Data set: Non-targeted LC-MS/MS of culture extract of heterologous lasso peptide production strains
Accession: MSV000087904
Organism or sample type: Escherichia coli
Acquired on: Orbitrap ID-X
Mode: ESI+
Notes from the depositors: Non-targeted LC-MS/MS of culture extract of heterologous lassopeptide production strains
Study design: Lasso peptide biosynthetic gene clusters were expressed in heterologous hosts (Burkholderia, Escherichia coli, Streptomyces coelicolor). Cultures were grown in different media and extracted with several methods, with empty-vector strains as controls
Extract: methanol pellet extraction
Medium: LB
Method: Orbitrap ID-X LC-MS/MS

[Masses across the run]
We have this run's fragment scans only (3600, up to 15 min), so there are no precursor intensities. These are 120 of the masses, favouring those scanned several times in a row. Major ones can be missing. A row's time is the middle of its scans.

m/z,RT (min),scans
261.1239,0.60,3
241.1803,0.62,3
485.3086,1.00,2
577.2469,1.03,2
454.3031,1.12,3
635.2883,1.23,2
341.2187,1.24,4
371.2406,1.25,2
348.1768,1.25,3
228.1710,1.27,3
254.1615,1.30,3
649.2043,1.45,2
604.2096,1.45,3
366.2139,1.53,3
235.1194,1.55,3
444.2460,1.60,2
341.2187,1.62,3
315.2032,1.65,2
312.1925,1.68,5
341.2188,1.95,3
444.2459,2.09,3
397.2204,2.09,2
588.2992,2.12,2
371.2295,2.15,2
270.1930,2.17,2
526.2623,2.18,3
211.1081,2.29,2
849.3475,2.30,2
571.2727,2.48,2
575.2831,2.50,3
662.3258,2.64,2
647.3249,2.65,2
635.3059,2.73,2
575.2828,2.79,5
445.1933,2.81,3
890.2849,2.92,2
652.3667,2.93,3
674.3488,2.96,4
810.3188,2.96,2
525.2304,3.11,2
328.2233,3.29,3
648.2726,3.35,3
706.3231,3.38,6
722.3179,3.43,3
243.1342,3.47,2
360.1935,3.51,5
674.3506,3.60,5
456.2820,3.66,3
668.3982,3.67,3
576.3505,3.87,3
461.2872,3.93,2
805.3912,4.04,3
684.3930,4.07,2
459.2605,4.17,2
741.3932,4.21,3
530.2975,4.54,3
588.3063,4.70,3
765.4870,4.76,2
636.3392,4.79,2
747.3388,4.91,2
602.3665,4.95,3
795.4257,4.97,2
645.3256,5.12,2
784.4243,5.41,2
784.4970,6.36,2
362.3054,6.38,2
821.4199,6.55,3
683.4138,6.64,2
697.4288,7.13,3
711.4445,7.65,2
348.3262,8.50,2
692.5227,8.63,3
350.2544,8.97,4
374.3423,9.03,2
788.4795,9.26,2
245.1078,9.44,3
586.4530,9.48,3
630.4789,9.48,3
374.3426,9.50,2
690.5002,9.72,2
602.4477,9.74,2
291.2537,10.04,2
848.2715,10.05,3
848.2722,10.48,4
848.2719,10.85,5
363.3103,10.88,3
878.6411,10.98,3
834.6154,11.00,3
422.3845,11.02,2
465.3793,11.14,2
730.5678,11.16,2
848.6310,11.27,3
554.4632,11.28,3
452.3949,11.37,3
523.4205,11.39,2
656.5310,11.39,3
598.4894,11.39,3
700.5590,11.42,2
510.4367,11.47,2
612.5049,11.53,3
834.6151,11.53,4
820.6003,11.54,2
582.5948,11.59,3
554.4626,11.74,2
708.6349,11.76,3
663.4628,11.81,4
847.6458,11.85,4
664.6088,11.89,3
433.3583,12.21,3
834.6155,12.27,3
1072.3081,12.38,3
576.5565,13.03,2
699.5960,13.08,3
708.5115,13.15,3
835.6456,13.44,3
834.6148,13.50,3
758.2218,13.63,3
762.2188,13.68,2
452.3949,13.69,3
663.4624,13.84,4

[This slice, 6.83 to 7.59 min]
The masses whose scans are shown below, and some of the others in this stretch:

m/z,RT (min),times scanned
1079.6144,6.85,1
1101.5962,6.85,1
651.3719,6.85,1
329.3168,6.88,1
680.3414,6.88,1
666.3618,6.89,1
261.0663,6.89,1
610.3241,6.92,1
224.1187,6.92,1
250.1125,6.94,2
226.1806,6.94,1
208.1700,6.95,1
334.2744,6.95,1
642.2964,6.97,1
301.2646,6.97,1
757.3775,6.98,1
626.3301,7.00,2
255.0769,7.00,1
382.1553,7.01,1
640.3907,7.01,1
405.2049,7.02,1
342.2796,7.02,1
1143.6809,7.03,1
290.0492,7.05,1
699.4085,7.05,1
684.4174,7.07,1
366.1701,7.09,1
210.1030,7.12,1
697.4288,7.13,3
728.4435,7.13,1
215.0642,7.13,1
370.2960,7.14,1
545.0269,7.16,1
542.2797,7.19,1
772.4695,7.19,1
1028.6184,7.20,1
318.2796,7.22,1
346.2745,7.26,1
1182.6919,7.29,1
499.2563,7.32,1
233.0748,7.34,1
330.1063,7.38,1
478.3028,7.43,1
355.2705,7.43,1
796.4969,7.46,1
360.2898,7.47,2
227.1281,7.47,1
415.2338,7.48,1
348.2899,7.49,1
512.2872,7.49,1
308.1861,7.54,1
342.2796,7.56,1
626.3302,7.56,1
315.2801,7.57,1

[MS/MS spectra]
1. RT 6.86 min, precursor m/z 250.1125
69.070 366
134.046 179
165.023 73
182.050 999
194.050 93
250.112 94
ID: Tentatively N-(3-methylbut-2-enyl)-2-methylsulfanyl-7H-purin-6-amine, CSc1nc(NCC=C(C)C)c2[nH]cnc2n1 (C11H15N5S, [M+H]+). (p = 0.52).
Peak formulas, by exact mass:
- m/z 250.112 precursor
- m/z 194.050 C7H8N5S+
- m/z 182.050 C6H8N5S+
- m/z 165.023 C6H5N4S+
- m/z 134.046 C5H4N5+
- m/z 69.070 C5H9+
Possible structures for C11H15N5S [M+H]+ (probability):
- N-(3-methylbut-2-enyl)-2-methylsulfanyl-7H-purin-6-amine, CSc1nc(NCC=C(C)C)c2[nH]cnc2n1, p=0.52
- none of these, p=0.48

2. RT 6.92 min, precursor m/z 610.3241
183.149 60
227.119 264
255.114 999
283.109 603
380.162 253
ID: Tentative composition C32H44N5O7+. (p = 0.55).
Peak formulas, by exact mass:
- m/z 380.162 C23H24O5+•
- m/z 283.109 C19H13N3+•
- m/z 255.114 C15H15N2O2+
- m/z 227.119 C14H15N2O+
- m/z 183.149 C10H19N2O+

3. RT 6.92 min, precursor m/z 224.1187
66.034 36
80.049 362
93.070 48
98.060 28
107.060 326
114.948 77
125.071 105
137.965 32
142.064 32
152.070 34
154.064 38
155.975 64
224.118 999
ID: The ion is C14H14N3+. (p = 0.96).
Peak formulas, by exact mass:
- m/z 224.118 precursor
- m/z 154.064 C11H8N+
- m/z 142.064 C10H8N+
- m/z 107.060 C6H7N2+
- m/z 93.070 C7H9+
- m/z 80.049 C5H6N+
- m/z 66.034 C4H4N+

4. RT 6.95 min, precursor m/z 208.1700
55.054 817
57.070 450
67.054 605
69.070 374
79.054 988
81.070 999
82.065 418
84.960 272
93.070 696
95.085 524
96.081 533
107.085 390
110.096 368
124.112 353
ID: The ion is C13H22NO+. Another ion of the same compound would help confirm this. (p = 0.98).
Peak formulas, by exact mass:
- m/z 124.112 C8H14N+
- m/z 110.096 C7H12N+
- m/z 107.085 C8H11+
- m/z 96.081 C6H10N+
- m/z 95.085 C7H11+
- m/z 93.070 C7H9+
- m/z 82.065 C5H8N+
- m/z 81.070 C6H9+
- m/z 79.054 C6H7+
- m/z 69.070 C5H9+
- m/z 67.054 C5H7+
- m/z 57.070 C4H9+
- m/z 55.054 C4H7+

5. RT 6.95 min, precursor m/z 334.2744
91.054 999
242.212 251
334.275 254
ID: Ion C21H36NO2+, likely [M]+ of C21H36NO2; structure open. (p = 0.74).
Peak formulas, by exact mass:
- m/z 334.275 precursor
- m/z 242.212 C14H28NO2+
- m/z 91.054 C7H7+
Possible structures (probability):
- benzyl-(2-decoxy-2-oxoethyl)-dimethylazanium, CCCCCCCCCCOC(=O)C[N+](C)(C)Cc1ccccc1 as [M]+, p=0.41
- benzyl N-tridecylcarbamate, CCCCCCCCCCCCCNC(=O)OCc1ccccc1 as [M+H]+, p=0.15
- benzyl-dimethyl-(3-nonoxy-3-oxopropyl)azanium, CCCCCCCCCOC(=O)CC[N+](C)(C)Cc1ccccc1 as [M]+, p=0.05
- none of these, p=0.39

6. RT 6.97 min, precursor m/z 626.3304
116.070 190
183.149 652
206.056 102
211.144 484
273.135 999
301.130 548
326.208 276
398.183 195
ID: Ion C31H44N7O7+, likely [M+H]+ of C31H43N7O7; structure open. (p = 0.81).
Peak formulas, by exact mass:
- m/z 398.183 C20H24N5O4+
- m/z 301.130 C15H17N4O3+
- m/z 273.135 C14H17N4O2+
- m/z 211.144 C11H19N2O2+
- m/z 206.056 C9H8N3O3+
- m/z 183.149 C10H19N2O+
- m/z 116.070 C5H10NO2+

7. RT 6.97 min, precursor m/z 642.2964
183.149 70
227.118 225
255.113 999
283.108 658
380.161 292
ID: Tentative formulas, best first: C40H40N3O5+ 0.09.

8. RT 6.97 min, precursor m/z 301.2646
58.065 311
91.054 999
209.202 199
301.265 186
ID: Ion C20H33N2+, likely [M]+ of C20H33N2; structure open. (p = 0.87).
Peak formulas, by exact mass:
- m/z 301.265 precursor
- m/z 209.202 C13H25N2+
- m/z 91.054 C7H7+
- m/z 58.065 C3H8N+
Possible structures for C20H33N2 [M]+ (probability):
- C[N+](C)(CCCCCCCCCCC#N)Cc1ccccc1 (in silico), p=0.23
- none of these, p=0.77

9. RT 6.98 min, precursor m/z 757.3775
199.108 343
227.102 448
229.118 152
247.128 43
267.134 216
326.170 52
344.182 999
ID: Tentative composition C37H53N6O11+. A better scan would help confirm this. (p = 0.77).
Peak formulas, by exact mass:
- m/z 344.182 C15H26N3O6+
- m/z 326.170 C15H24N3O5+
- m/z 267.134 C13H19N2O4+
- m/z 247.128 C10H19N2O5+
- m/z 229.118 C10H17N2O4+
- m/z 227.102 C10H15N2O4+
- m/z 199.108 C9H15N2O3+

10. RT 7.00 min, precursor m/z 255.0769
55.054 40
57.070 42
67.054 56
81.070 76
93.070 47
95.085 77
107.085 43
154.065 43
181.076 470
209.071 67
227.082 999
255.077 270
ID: The ion is C14H11N2O3+. (p = 1.00).
Peak formulas, by exact mass:
- m/z 255.077 precursor
- m/z 227.082 C13H11N2O2+
- m/z 209.071 C13H9N2O+
- m/z 181.076 C12H9N2+
- m/z 154.065 C11H8N+

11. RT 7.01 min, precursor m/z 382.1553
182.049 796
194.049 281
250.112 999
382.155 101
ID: Likely CSc1nc(NCC=C(C)C)c2ncn(C3OC(CO)C(O)C3O)c2n1 (C16H23N5O4S, [M+H]+). (p = 0.78). Likely class: Purine nucleosides.
Peak formulas, by exact mass:
- m/z 382.155 precursor
- m/z 250.112 C11H16N5S+ (piece *n1cnc2c(NCC=C(C)C)nc(SC)nc21)
- m/z 194.049 C7H8N5S+
- m/z 182.049 C6H8N5S+
Possible structures for C16H23N5O4S [M+H]+ (probability):
- CSc1nc(NCC=C(C)C)c2ncn(C3OC(CO)C(O)C3O)c2n1, p=0.78
- none of these, p=0.22

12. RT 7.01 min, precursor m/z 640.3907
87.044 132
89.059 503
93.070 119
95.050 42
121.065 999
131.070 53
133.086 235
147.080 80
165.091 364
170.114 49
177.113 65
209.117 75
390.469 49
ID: Likely OCCOCCOCCOCCOCCOCCOCCOCCOCCOCCOCCOCCOc1ccccc1 (C30H54O13, [M+NH4]+). (p = 0.75). Likely class: Phenol ethers.
Peak formulas, by exact mass:
- m/z 209.117 C12H17O3+ (piece *CCOCCOCCOc1ccccc1)
- m/z 165.091 C10H13O2+ (piece *CCOCCOc1ccccc1)
- m/z 147.080 C10H11O+
- m/z 133.086 C6H13O3+ (piece *CCOCCOCCO)
- m/z 131.070 C6H11O3+
- m/z 121.065 C8H9O+ (piece *CCOc1ccccc1)
- m/z 95.050 C6H7O+ (piece *Oc1ccccc1)
- m/z 93.070 C7H9+
- m/z 89.059 C4H9O2+ (piece *CCOCCO)
- m/z 87.044 C4H7O2+
Possible structures for C30H54O13 [M+NH4]+ (probability):
- OCCOCCOCCOCCOCCOCCOCCOCCOCCOCCOCCOCCOc1ccccc1, p=0.75
- none of these, p=0.25

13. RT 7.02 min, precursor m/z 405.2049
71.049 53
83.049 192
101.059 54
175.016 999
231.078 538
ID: Tentative formulas, best first: C19H34O7P+ 0.29. Small ions: 71.049 C4H7O+.

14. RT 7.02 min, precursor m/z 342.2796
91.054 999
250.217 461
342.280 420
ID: The ion is C23H36NO+. (p = 0.99).
Peak formulas, by exact mass:
- m/z 342.280 precursor
- m/z 250.217 C16H28NO+
- m/z 91.054 C7H7+

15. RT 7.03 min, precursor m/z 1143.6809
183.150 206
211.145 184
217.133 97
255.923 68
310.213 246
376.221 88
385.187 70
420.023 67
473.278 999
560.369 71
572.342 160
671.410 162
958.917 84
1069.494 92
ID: Ion C60H91N10O12+, likely [2M+H]+ of C30H45N5O6; structure open. Another ion of the same compound would help confirm this. (p = 0.80).
Peak formulas, by exact mass:
- m/z 376.221 C16H26N9O2+
- m/z 310.213 C16H28N3O3+
- m/z 217.133 C13H17N2O+
- m/z 211.145 C11H19N2O2+
- m/z 183.150 C10H19N2O+

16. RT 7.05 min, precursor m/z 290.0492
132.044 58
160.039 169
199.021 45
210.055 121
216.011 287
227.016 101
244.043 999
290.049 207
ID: Ion C14H12NO4S+, likely [M+H]+ of C14H11NO4S; structure open. (p = 0.86).
Peak formulas, by exact mass:
- m/z 290.049 precursor
- m/z 244.043 C13H10NO2S+
- m/z 227.016 C13H7O2S+
- m/z 216.011 C11H6NO2S+
- m/z 210.055 C13H8NO2+
- m/z 199.021 C12H7OS+
- m/z 160.039 C9H6NO2+
- m/z 132.044 C8H6NO+

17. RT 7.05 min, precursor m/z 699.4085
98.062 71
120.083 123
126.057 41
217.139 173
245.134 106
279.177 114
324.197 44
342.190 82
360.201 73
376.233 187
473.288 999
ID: Ion C36H55N6O8+, likely [M+H]+ of C36H54N6O8; structure open. (p = 0.91). Likely class: Polypeptides. A better scan would help confirm this.
Peak formulas, by exact mass:
- m/z 342.190 C17H28NO6+
- m/z 324.197 C21H26NO2+
- m/z 279.177 C9H23N6O4+

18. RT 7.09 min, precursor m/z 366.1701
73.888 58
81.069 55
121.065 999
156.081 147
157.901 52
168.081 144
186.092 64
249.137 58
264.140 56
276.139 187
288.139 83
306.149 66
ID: The ion is C22H24NO4+. (p = 0.95).
Peak formulas, by exact mass:
- m/z 306.149 C20H20NO2+
- m/z 288.139 C20H18NO+
- m/z 276.139 C19H18NO+
- m/z 186.092 C12H12NO+
- m/z 168.081 C12H10N+
- m/z 156.081 C11H10N+
- m/z 121.065 C8H9O+
- m/z 81.069 C6H9+

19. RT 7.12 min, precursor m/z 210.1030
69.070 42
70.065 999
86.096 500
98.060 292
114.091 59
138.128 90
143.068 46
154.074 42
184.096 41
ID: The ion is C13H12N3+. A better scan would help confirm this.

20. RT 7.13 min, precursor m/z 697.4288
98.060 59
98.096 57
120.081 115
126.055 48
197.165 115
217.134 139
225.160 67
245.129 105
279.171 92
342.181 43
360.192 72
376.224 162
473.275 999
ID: Ion C37H57N6O7+, likely [M+H]+ of C37H56N6O7; structure open. (p = 0.94). Likely class: Polypeptides.
Peak formulas, by exact mass:
- m/z 473.275 C25H37N4O5+
- m/z 376.224 C20H30N3O4+
- m/z 360.192 C19H26N3O4+
- m/z 342.181 C19H24N3O3+
- m/z 279.171 C15H23N2O3+
- m/z 245.129 C14H17N2O2+
- m/z 225.160 C12H21N2O2+
- m/z 217.134 C13H17N2O+
- m/z 197.165 C11H21N2O+
- m/z 126.055 C6H8NO2+
- m/z 120.081 C8H10N+
- m/z 98.096 C6H12N+
- m/z 98.060 C5H8NO+

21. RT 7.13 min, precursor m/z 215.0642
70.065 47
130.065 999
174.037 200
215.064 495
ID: Tentatively 4-(1H-indol-3-yl)-2-methyl-1,3-thiazole, Cc1nc(-c2c[nH]c3ccccc23)cs1 (C12H10N2S, [M+H]+). (p = 0.56). Likely class: Indoles and derivatives.
Peak formulas, by exact mass:
- m/z 215.064 precursor
- m/z 174.037 C10H8NS+
- m/z 130.065 C9H8N+
Possible structures for C12H10N2S [M+H]+ (probability):
- 4-(1H-indol-3-yl)-2-methyl-1,3-thiazole, Cc1nc(-c2c[nH]c3ccccc23)cs1, p=0.56
- none of these, p=0.44

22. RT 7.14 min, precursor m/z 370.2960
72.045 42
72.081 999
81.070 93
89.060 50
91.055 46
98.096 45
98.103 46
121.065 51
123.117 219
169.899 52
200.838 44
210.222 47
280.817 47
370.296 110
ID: The ion is C21H40NO4+. (p = 1.00). Likely class: Fatty Acyls.
Peak formulas, by exact mass:
- m/z 370.296 precursor
- m/z 210.222 C14H28N+
- m/z 123.117 C9H15+
- m/z 121.065 C8H9O+
- m/z 98.096 C6H12N+
- m/z 91.055 C7H7+
- m/z 81.070 C6H9+
- m/z 72.081 C4H10N+
- m/z 72.045 C3H6NO+

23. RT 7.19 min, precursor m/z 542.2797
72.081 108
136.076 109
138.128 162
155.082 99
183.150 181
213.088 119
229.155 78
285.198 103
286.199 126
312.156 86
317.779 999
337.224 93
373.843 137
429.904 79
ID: Small ions: 155.082 C7H11N2O2+, 138.128 C9H16N+, 136.076 C8H10NO+, 72.081 C4H10N+.

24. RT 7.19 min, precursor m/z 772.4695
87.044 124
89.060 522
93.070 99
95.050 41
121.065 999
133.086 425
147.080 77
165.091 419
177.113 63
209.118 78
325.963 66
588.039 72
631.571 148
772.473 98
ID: Likely OCCOCCOCCOCCOCCOCCOCCOCCOCCOCCOCCOCCOCCOCCOCCOc1ccccc1 (C36H66O16, [M+NH4]+). (p = 0.71). Likely class: Phenol ethers.
Peak formulas, by exact mass:
- m/z 772.473 precursor
- m/z 209.118 C12H17O3+ (piece *CCOCCOCCOc1ccccc1)
- m/z 177.113 C8H17O4+ (piece *CCOCCOCCOCCO)
- m/z 165.091 C10H13O2+ (piece *CCOCCOc1ccccc1)
- m/z 147.080 C10H11O+
- m/z 133.086 C6H13O3+ (piece *CCOCCOCCO)
- m/z 121.065 C8H9O+ (piece *CCOc1ccccc1)
- m/z 95.050 C6H7O+ (piece *Oc1ccccc1)
- m/z 93.070 C7H9+
- m/z 89.060 C4H9O2+ (piece *CCOCCO)
- m/z 87.044 C4H7O2+
Possible structures for C36H66O16 [M+NH4]+ (probability):
- OCCOCCOCCOCCOCCOCCOCCOCCOCCOCCOCCOCCOCCOCCOCCOc1ccccc1, p=0.71
- none of these, p=0.29

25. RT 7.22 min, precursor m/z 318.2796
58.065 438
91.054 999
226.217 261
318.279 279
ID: Ion C21H36NO+, likely [M]+ of C21H36NO; structure open. (p = 0.94). Likely class: Benzene and substituted derivatives.
Peak formulas, by exact mass:
- m/z 318.279 precursor
- m/z 226.217 C14H28NO+
- m/z 91.054 C7H7+
- m/z 58.065 C3H8N+
Possible structures for C21H36NO [M]+ (probability):
- CC(=O)CCCCCCCCCC[N+](C)(C)Cc1ccccc1 (in silico), p=0.23
- none of these, p=0.77

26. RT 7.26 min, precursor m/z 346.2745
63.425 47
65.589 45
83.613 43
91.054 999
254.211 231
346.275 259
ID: The ion is C22H36NO2+. (p = 1.00).
Peak formulas, by exact mass:
- m/z 346.275 precursor
- m/z 254.211 C15H28NO2+
- m/z 91.054 C7H7+

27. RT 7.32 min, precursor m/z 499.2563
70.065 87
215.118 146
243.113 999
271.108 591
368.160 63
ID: Ion C26H35N4O6+, likely [M+H]+ of C26H34N4O6; structure open. (p = 0.98).
Peak formulas, by exact mass:
- m/z 368.160 C20H22N3O4+
- m/z 271.108 C15H15N2O3+
- m/z 243.113 C14H15N2O2+
- m/z 215.118 C13H15N2O+
- m/z 70.065 C4H8N+

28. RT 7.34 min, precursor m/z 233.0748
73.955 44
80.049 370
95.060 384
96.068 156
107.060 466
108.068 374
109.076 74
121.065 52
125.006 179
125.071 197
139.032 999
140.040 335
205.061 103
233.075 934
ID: Ion C12H13N2OS+, likely [M+H]+ of C12H12N2OS; structure open. (p = 0.88).
Peak formulas, by exact mass:
- m/z 233.075 precursor
- m/z 140.040 C6H8N2S+•
- m/z 139.032 C6H7N2S+
- m/z 125.071 C6H9N2O+
- m/z 125.006 C6H5OS+
- m/z 121.065 C8H9O+
- m/z 109.076 C6H9N2+
- m/z 108.068 C6H8N2+•
- m/z 107.060 C6H7N2+
- m/z 95.060 C5H7N2+
- m/z 80.049 C5H6N+
Possible structures for C12H12N2OS [M+H]+ (probability):
- 4-(4,6-dimethylpyrimidin-2-yl)sulfanylphenol, Cc1cc(C)nc(Sc2ccc(O)cc2)n1, p=0.14
- 2-[(5-methylpyrazin-2-yl)methylsulfanyl]phenol, Cc1cnc(CSc2ccccc2O)cn1, p=0.06
- 2-(3,6-dimethylpyrazin-2-yl)sulfanylphenol, Cc1cnc(C)c(Sc2ccccc2O)n1, p=0.03
- none of these, p=0.77

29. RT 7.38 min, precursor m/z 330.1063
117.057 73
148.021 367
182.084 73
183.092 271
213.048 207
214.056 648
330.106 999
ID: Ion C20H16N3S+, likely [M+H]+ of C20H15N3S; structure open. (p = 0.71).
Peak formulas, by exact mass:
- m/z 330.106 precursor
- m/z 214.056 C12H10N2S+•
- m/z 213.048 C12H9N2S+
- m/z 183.092 C12H11N2+
- m/z 182.084 C12H10N2+•
- m/z 148.021 C8H6NS+
- m/z 117.057 C8H7N+•

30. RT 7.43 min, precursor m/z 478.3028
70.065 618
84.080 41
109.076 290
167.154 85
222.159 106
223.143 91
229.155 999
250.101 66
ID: Tentative formulas, best first: C24H40N5O5+ 0.16. Small ions: 167.154 C10H19N2+, 109.076 C6H9N2+, 70.065 C4H8N+. Often a marker: 70.065 (proline immonium); isomers are possible.

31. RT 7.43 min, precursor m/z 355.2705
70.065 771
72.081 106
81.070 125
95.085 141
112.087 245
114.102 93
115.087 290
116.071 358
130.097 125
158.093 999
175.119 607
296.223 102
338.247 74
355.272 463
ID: Ion C18H35N4O3+, likely [M+H]+ of C18H34N4O3; structure open. (p = 0.96). Likely class: Carboxylic acids and derivatives.
Peak formulas, by exact mass:
- m/z 355.272 precursor
- m/z 296.223 C17H30NO3+
- m/z 175.119 C6H15N4O2+
- m/z 158.093 C6H12N3O2+
- m/z 130.097 C5H12N3O+
- m/z 116.071 C5H10NO2+
- m/z 115.087 C5H11N2O+
- m/z 114.102 C5H12N3+
- m/z 112.087 C5H10N3+
- m/z 95.085 C7H11+
- m/z 81.070 C6H9+
- m/z 72.081 C4H10N+
- m/z 70.065 C4H8N+

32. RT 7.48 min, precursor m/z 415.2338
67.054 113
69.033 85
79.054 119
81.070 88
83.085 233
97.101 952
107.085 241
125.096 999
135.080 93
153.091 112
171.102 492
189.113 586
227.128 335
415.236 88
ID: The ion is C21H35O8+. (p = 0.96).
Peak formulas, by exact mass:
- m/z 415.236 precursor
- m/z 227.128 C12H19O4+
- m/z 189.113 C9H17O4+
- m/z 171.102 C9H15O3+
- m/z 153.091 C9H13O2+
- m/z 135.080 C9H11O+
- m/z 125.096 C8H13O+
- m/z 107.085 C8H11+
- m/z 97.101 C7H13+
- m/z 83.085 C6H11+
- m/z 81.070 C6H9+
- m/z 79.054 C6H7+
- m/z 69.033 C4H5O+
- m/z 67.054 C5H7+

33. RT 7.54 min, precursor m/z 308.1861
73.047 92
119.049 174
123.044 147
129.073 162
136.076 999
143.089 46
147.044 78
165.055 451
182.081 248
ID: [M+H]+ of Tyr-C8:0 (C17H25NO4); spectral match. CCCCCCCC(=O)NC(Cc1ccc(O)cc1)C(=O)O. Compound class: Organic acids and derivatives / Carboxylic acids and derivatives.
Peak formulas, by exact mass:
- m/z 182.081 C9H12NO3+ (piece *NC(Cc1ccc(O)cc1)C(=O)O)
- m/z 165.055 C9H9O3+ (piece *C(Cc1ccc(O)cc1)C(=O)O)
- m/z 147.044 C9H7O2+
- m/z 136.076 C8H10NO+ tyrosine immonium
- m/z 123.044 C7H7O2+
- m/z 119.049 C8H7O+

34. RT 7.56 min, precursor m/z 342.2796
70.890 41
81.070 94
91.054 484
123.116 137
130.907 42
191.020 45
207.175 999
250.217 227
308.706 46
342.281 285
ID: The ion is C23H36NO+. (p = 0.98).
Peak formulas, by exact mass:
- m/z 342.281 precursor
- m/z 250.217 C16H28NO+
- m/z 207.175 C14H23O+
- m/z 123.116 C9H15+
- m/z 91.054 C7H7+
- m/z 81.070 C6H9+

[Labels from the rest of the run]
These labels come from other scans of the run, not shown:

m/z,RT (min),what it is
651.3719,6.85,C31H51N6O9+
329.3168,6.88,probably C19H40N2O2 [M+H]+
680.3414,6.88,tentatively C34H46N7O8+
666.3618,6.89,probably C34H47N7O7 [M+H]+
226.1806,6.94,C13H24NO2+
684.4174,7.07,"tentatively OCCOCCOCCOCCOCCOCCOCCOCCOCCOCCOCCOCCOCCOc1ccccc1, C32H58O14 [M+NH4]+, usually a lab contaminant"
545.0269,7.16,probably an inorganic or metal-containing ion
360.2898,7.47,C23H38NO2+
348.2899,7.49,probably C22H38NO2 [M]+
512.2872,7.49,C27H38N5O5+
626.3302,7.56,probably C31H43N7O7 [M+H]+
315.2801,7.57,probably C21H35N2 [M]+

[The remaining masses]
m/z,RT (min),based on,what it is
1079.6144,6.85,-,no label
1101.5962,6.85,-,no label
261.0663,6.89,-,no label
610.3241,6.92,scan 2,tentatively C32H44N5O7+
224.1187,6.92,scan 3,C14H14N3+
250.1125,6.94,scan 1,"tentatively N-(3-methylbut-2-enyl)-2-methylsulfanyl-7H-purin-6-amine, C11H15N5S [M+H]+"
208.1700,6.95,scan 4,probably C13H22NO+
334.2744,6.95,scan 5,probably C21H36NO2 [M]+
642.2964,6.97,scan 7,no label
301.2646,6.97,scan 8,probably C20H33N2 [M]+
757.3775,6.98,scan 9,tentatively C37H53N6O11+
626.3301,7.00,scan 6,probably C31H43N7O7 [M+H]+
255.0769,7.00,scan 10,C14H11N2O3+
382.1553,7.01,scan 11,"likely CSc1nc(NCC=C(C)C)c2ncn(C3OC(CO)C(O)C3O)c2n1, C16H23N5O4S [M+H]+"
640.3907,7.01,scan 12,"likely OCCOCCOCCOCCOCCOCCOCCOCCOCCOCCOCCOCCOc1ccccc1, C30H54O13 [M+NH4]+, usually a lab contaminant"
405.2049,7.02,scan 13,no label
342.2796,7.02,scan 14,C23H36NO+
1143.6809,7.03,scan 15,probably C30H45N5O6 [2M+H]+
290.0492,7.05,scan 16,probably C14H11NO4S [M+H]+
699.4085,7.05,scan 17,probably C36H54N6O8 [M+H]+
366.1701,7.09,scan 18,C22H24NO4+
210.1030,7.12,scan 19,probably C13H12N3+
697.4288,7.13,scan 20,probably C37H56N6O7 [M+H]+
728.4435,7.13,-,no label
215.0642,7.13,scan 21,"tentatively 4-(1H-indol-3-yl)-2-methyl-1,3-thiazole, C12H10N2S [M+H]+"
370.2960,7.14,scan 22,C21H40NO4+
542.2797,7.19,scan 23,no label
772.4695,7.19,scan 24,"likely OCCOCCOCCOCCOCCOCCOCCOCCOCCOCCOCCOCCOCCOCCOCCOc1ccccc1, C36H66O16 [M+NH4]+, usually a lab contaminant"
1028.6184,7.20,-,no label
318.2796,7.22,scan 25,probably C21H36NO [M]+
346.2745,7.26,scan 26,C22H36NO2+
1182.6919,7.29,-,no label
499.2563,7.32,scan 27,probably C26H34N4O6 [M+H]+
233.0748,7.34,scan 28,probably C12H12N2OS [M+H]+
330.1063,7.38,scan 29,probably C20H15N3S [M+H]+
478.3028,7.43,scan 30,no label
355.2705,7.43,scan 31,probably C18H34N4O3 [M+H]+
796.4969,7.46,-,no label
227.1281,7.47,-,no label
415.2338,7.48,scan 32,C21H35O8+
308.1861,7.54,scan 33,"putatively Tyr-C8:0, C17H25NO4 [M+H]+"
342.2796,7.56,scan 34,C23H36NO+